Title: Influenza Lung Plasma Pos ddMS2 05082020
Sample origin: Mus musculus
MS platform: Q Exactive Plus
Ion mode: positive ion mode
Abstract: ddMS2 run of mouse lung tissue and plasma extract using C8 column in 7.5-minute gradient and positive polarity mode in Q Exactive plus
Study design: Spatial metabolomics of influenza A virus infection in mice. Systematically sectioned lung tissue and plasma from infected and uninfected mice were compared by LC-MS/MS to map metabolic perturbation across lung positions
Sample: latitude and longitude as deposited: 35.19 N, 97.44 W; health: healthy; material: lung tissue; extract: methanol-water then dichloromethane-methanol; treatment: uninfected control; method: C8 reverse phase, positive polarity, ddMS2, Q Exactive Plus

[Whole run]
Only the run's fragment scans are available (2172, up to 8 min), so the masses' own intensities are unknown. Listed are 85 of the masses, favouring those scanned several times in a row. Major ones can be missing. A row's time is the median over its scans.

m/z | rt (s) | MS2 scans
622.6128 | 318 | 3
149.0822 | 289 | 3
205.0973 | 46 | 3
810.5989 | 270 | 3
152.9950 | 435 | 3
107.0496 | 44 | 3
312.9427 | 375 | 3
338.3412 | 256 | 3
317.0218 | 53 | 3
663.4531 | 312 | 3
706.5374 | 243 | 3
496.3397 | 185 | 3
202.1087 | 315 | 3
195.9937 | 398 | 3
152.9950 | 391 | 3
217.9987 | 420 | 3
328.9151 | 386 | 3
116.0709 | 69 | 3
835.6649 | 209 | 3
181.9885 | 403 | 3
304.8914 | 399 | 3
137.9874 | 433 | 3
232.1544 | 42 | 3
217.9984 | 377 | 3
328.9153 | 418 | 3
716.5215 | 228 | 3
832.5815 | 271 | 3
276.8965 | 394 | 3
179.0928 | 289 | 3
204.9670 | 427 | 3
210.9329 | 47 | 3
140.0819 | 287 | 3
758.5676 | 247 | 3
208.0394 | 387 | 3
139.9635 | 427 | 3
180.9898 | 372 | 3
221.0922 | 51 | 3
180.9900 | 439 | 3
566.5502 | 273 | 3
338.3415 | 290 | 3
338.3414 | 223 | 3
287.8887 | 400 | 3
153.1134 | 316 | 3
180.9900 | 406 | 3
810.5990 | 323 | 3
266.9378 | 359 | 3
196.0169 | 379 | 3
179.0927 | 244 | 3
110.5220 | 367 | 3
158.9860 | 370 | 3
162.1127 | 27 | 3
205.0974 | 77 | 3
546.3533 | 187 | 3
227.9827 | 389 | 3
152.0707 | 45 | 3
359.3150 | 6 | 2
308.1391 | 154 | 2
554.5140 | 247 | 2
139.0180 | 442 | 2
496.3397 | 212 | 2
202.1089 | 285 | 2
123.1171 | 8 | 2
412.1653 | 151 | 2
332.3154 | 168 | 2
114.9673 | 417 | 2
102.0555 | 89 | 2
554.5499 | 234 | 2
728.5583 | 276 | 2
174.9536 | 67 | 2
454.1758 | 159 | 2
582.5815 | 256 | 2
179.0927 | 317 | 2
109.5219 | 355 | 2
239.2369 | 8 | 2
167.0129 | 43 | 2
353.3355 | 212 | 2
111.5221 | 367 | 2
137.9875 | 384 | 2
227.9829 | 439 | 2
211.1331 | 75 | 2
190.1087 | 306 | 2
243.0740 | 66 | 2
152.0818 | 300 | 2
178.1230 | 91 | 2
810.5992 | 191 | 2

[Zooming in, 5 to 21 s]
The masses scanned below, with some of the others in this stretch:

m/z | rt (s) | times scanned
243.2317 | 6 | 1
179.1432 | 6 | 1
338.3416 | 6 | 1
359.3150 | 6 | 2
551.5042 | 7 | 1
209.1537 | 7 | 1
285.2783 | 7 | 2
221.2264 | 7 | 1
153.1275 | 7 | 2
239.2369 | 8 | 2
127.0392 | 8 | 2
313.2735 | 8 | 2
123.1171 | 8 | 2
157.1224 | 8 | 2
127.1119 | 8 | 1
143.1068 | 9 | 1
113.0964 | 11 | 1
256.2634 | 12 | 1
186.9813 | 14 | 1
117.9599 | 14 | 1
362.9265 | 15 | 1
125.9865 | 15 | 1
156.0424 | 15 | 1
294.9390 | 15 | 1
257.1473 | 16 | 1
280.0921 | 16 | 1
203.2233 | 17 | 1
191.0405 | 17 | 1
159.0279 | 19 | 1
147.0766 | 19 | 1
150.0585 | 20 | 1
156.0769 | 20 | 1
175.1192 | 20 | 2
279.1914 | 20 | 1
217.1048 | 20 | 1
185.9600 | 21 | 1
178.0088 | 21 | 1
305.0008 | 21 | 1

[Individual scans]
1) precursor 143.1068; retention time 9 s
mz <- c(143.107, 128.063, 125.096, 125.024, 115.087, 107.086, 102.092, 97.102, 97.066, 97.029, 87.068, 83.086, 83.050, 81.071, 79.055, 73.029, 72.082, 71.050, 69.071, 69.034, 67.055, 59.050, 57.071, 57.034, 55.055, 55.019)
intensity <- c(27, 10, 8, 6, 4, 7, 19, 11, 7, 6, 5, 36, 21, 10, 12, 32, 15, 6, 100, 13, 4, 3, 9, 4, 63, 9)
C8H15O2+; most likely C8H14O2 as [M+H]+. No structure assigned. Estimated probability 0.74.
Assigned peaks:
  143.107: C8H15O2+ precursor
  125.096: C8H13O+ loss of H2O
  107.086: C8H11+ loss of 2 H2O
  97.102: C7H13+ loss of CH2O2
  97.066: C6H9O+ loss of C2H6O
  83.086: C6H11+ loss of C2H4O2
  83.050: C5H7O+ loss of C3H8O
  81.071: C6H9+ loss of C2H6O2
  79.055: C6H7+
  73.029: C3H5O2+ loss of C5H10
  71.050: C4H7O+ loss of C4H8O
  69.071: C5H9+ loss of C3H6O2
  69.034: C4H5O+ loss of C4H10O
  57.071: C4H9+ loss of C4H6O2
  55.055: C4H7+ loss of C4H8O2
  55.019: C3H3O+ loss of C5H12O
Candidates for C8H14O2 [M+H]+, with the chance of each:
  gamma-Octanolactone, CCCCC1CCC(=O)O1 0.21
  CCCC1CCCC(=O)O1 0.15
  5-butan-2-yloxolan-2-one, CCC(C)C1CCC(=O)O1 0.03
  something else 0.61

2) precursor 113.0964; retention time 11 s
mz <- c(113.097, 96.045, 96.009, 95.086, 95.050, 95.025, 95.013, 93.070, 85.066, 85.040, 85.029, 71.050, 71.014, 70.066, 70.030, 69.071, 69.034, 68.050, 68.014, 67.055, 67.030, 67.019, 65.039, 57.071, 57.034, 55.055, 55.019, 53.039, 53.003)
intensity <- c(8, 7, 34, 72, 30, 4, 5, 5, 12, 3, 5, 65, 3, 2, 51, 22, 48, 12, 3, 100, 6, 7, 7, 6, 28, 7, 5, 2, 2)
C7H13O+; most likely C7H12O as [M+H]+. No structure assigned. Estimated probability 0.87.
Assigned peaks:
  113.097: C7H13O+ precursor
  95.086: C7H11+ loss of H2O
  85.066: C5H9O+ loss of C2H4
  71.050: C4H7O+ loss of C3H6
  69.071: C5H9+ loss of C2H4O
  69.034: C4H5O+ loss of C3H8
  67.055: C5H7+ loss of C2H6O
  65.039: C5H5+
  57.071: C4H9+ loss of C3H4O
  57.034: C3H5O+ loss of C4H8
  55.055: C4H7+ loss of C3H6O
  55.019: C3H3O+ loss of C4H10
Candidates for C7H12O [M+H]+, with the chance of each:
  4-Heptenal, CCC=CCCC=O 0.26
  2-methylcyclohexanone, CC1CCCCC1=O 0.07
  1-Hepten-3-one, C=CC(=O)CCCC 0.05
  1,6-Heptadien-4-ol, C=CCC(O)CC=C 0.03
  something else 0.59

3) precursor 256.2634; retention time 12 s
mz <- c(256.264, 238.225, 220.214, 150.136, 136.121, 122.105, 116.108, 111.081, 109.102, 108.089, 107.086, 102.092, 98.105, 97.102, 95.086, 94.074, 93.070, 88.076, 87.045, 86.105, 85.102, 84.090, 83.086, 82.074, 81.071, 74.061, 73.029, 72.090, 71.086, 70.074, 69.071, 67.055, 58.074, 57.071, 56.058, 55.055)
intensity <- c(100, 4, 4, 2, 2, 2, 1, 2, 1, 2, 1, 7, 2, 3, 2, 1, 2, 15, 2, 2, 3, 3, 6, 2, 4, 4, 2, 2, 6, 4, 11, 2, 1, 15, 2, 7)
[M+H]+ of C16H33NO; a weak lead is Palmitamide, CCCCCCCCCCCCCCCC(N)=O or something close to it. Estimated probability 0.58.
Assigned peaks:
  256.264: C16H34NO+ precursor
  116.108: C6H14NO+ loss of C10H20
  111.081: C7H11O+
  109.102: C8H13+
  107.086: C8H11+
  102.092: C5H12NO+ loss of C11H22
  97.102: C7H13+ loss of C9H21NO
  95.086: C7H11+
  93.070: C7H9+
  88.076: C4H10NO+ loss of C12H24
  85.102: C6H13+ loss of C10H21NO
  83.086: C6H11+ loss of C10H23NO
  81.071: C6H9+
  74.061: C3H8NO+ loss of C13H26
  71.086: C5H11+ loss of C11H23NO
  69.071: C5H9+ loss of C11H25NO
  67.055: C5H7+
  57.071: C4H9+ loss of C12H25NO
  55.055: C4H7+

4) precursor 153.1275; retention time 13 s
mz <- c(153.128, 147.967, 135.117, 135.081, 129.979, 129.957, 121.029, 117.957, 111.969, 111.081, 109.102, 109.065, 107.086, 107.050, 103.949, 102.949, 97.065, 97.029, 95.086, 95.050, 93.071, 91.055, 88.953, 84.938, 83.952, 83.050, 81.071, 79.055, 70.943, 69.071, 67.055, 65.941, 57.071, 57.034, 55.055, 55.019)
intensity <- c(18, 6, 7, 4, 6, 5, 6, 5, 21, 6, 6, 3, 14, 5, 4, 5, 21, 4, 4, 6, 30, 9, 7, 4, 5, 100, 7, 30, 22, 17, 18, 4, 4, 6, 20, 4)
[M+H]+ of C10H16O; a weak lead is 2,4-Decadienal, CCCCCC=CC=CC=O or something close to it. Estimated probability 0.55.
Assigned peaks:
  153.128: C10H17O+ precursor
  135.117: C10H15+ loss of H2O
  111.081: C7H11O+ loss of C3H6
  109.102: C8H13+ loss of C2H4O
  107.086: C8H11+ loss of C2H6O
  97.065: C6H9O+ loss of C4H8
  95.086: C7H11+ loss of C3H6O
  95.050: C6H7O+ loss of C4H10
  93.071: C7H9+ loss of C3H8O
  91.055: C7H7+
  83.050: C5H7O+ loss of C5H10
  81.071: C6H9+ loss of C4H8O
  79.055: C6H7+ loss of C4H10O
  69.071: C5H9+ loss of C5H8O
  67.055: C5H7+ loss of C5H10O
  57.034: C3H5O+ loss of C7H12
  55.055: C4H7+ loss of C6H10O

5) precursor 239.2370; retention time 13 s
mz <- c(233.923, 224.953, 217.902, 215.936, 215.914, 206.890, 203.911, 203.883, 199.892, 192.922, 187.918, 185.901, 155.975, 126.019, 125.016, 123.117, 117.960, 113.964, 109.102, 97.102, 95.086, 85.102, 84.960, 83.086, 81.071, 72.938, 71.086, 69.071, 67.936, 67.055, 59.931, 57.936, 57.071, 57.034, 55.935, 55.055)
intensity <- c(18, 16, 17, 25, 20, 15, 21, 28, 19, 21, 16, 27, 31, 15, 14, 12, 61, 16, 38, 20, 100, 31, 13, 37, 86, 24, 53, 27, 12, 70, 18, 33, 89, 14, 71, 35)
Ion formula C16H31O+; adduct and structure open.

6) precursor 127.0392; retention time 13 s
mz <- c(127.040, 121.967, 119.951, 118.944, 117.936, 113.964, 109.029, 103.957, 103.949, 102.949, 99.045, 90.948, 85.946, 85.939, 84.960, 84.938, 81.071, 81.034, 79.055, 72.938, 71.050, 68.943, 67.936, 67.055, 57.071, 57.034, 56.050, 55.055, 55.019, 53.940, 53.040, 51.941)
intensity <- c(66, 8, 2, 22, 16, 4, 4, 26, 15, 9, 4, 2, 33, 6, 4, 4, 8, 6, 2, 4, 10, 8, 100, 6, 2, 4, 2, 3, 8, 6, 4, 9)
Ion formula C6H7O3+; adduct and structure open. Much of the strong signal is not assigned to this ion.

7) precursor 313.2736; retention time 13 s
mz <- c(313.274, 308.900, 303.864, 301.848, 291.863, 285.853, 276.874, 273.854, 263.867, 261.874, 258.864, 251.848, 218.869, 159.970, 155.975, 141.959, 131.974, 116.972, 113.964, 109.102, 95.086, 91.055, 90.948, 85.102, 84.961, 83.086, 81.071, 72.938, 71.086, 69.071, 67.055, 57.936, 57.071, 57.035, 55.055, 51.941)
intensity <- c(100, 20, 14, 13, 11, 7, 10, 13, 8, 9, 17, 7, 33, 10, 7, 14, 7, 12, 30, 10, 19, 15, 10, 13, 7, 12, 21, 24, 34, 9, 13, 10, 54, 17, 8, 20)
A weak lead: MG 16:0, C19H38O4, [M+H-H2O]+.

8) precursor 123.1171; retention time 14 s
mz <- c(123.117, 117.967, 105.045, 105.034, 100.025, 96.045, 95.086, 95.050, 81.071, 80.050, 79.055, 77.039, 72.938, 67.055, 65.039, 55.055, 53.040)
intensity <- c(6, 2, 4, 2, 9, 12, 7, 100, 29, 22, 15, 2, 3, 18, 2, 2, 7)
Ion formula C9H15+; adduct and structure open.

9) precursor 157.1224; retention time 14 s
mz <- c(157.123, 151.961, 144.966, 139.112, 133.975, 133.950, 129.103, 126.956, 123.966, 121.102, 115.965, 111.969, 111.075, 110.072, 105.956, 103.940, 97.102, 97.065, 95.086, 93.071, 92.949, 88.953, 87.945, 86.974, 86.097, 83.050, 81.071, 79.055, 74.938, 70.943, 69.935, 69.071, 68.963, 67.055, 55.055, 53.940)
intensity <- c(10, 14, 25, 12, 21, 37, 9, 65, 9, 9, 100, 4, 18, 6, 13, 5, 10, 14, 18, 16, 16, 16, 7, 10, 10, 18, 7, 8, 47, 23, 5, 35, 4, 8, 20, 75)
Tentative composition C9H17O2+. Much of the strong signal is not assigned to this ion.

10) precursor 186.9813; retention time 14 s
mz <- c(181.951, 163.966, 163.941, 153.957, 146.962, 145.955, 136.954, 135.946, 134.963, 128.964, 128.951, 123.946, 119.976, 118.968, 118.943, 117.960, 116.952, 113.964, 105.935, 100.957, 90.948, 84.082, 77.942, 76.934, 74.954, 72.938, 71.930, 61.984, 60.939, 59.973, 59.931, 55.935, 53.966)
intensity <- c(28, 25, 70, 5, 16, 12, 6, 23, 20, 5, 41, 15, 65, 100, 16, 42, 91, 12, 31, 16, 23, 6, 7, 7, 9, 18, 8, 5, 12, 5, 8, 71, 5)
Likely inorganic or metal-containing ion. Estimated probability 0.80.

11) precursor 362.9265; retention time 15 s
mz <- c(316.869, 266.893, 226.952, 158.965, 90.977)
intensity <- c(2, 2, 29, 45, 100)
Likely salt cluster ion. Estimated probability 0.80.

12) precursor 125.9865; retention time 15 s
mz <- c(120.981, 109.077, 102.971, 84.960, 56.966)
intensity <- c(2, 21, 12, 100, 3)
Likely calcium adduct ion: CaC3H4NO2+. Estimated probability 0.65.

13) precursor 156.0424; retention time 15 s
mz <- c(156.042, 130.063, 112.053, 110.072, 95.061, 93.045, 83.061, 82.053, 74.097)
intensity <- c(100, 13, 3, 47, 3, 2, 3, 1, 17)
Not annotated.

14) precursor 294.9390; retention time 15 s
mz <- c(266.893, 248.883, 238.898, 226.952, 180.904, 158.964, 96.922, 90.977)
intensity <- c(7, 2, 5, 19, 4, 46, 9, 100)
Likely salt cluster ion. Estimated probability 0.80.

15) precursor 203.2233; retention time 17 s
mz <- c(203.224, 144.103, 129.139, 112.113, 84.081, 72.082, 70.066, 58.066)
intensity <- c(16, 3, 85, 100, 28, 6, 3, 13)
Ion formula C10H27N4+; adduct and structure open. Estimated probability 1.00.
Assigned peaks:
  203.224: C10H27N4+ precursor
  129.139: C7H17N2+ loss of C3H10N2
  84.081: C5H10N+
  72.082: C4H10N+ loss of C6H17N3
  58.066: C3H8N+ loss of C7H19N3

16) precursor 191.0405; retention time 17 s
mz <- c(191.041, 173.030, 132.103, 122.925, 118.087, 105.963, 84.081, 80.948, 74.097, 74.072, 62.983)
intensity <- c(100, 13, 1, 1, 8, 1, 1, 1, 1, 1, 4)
Precursor loses H2O to 173.030.

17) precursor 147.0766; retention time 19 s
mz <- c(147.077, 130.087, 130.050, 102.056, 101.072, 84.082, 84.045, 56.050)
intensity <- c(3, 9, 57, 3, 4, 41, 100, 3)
Neutral formula C5H10N2O3 ([M+H]+); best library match Glutamine, SMILES N=C(O)CCC(N)C(=O)O.
Assigned peaks:
  147.077: C5H11N2O3+ precursor
  130.050: C5H8NO3+ loss of NH3
  102.056: C4H8NO2+ loss of CH3NO
  101.072: C4H9N2O+ loss of CH2O2
  84.045: C4H6NO+ loss of CH5NO2
  56.050: C3H6N+ loss of C2H5NO3

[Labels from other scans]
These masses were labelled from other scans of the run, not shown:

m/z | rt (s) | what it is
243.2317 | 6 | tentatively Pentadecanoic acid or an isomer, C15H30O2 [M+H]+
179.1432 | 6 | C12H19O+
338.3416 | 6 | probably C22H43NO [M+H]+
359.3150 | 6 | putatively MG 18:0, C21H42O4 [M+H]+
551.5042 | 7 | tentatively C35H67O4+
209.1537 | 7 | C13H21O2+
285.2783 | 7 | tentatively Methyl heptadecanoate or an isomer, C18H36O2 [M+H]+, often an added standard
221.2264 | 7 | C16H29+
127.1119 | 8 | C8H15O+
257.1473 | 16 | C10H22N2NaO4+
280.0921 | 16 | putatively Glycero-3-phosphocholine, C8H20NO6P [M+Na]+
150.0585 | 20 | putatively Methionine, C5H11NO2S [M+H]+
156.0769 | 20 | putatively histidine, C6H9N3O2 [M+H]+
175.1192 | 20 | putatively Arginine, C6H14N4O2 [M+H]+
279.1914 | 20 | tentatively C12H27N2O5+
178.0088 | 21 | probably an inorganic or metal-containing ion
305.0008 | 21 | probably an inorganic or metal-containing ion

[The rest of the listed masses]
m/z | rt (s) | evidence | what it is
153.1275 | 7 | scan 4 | tentatively 2,4-Decadienal or an isomer, C10H16O [M+H]+
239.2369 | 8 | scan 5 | probably C16H31O+
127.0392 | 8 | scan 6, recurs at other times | probably C6H7O3+ (the spectrum may be mixed) (perhaps background, or a peak's tail)
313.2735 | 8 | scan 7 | tentatively MG 16:0, C19H38O4 [M+H-H2O]+
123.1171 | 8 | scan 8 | probably C9H15+
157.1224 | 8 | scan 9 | tentatively C9H17O2+ (the spectrum may be mixed)
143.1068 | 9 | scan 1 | probably C8H14O2 [M+H]+
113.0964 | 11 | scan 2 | probably C7H12O [M+H]+
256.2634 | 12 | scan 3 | tentatively Palmitamide or an isomer, C16H33NO [M+H]+, usually a lab contaminant
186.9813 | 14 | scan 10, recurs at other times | probably an inorganic or metal-containing ion (perhaps background, or a peak's tail)
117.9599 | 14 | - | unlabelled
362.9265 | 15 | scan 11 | probably a salt cluster ion
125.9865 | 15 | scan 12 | probably a calcium adduct ion
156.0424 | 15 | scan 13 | unlabelled
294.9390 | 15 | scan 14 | probably a salt cluster ion
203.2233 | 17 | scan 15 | C10H27N4+
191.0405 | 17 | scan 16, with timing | probably [M+2Na-H]+ of the molecule that gives 147.0766 (putatively Glutamine)
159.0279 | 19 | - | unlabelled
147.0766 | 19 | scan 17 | putatively Glutamine, C5H10N2O3 [M+H]+
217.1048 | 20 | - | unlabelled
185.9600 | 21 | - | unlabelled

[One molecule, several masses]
- At 19 s, 2 masses probably come from one molecule, putatively Glutamine (C5H10N2O3): 147.0766 [M+H]+ and 191.0405 [M+2Na-H]+.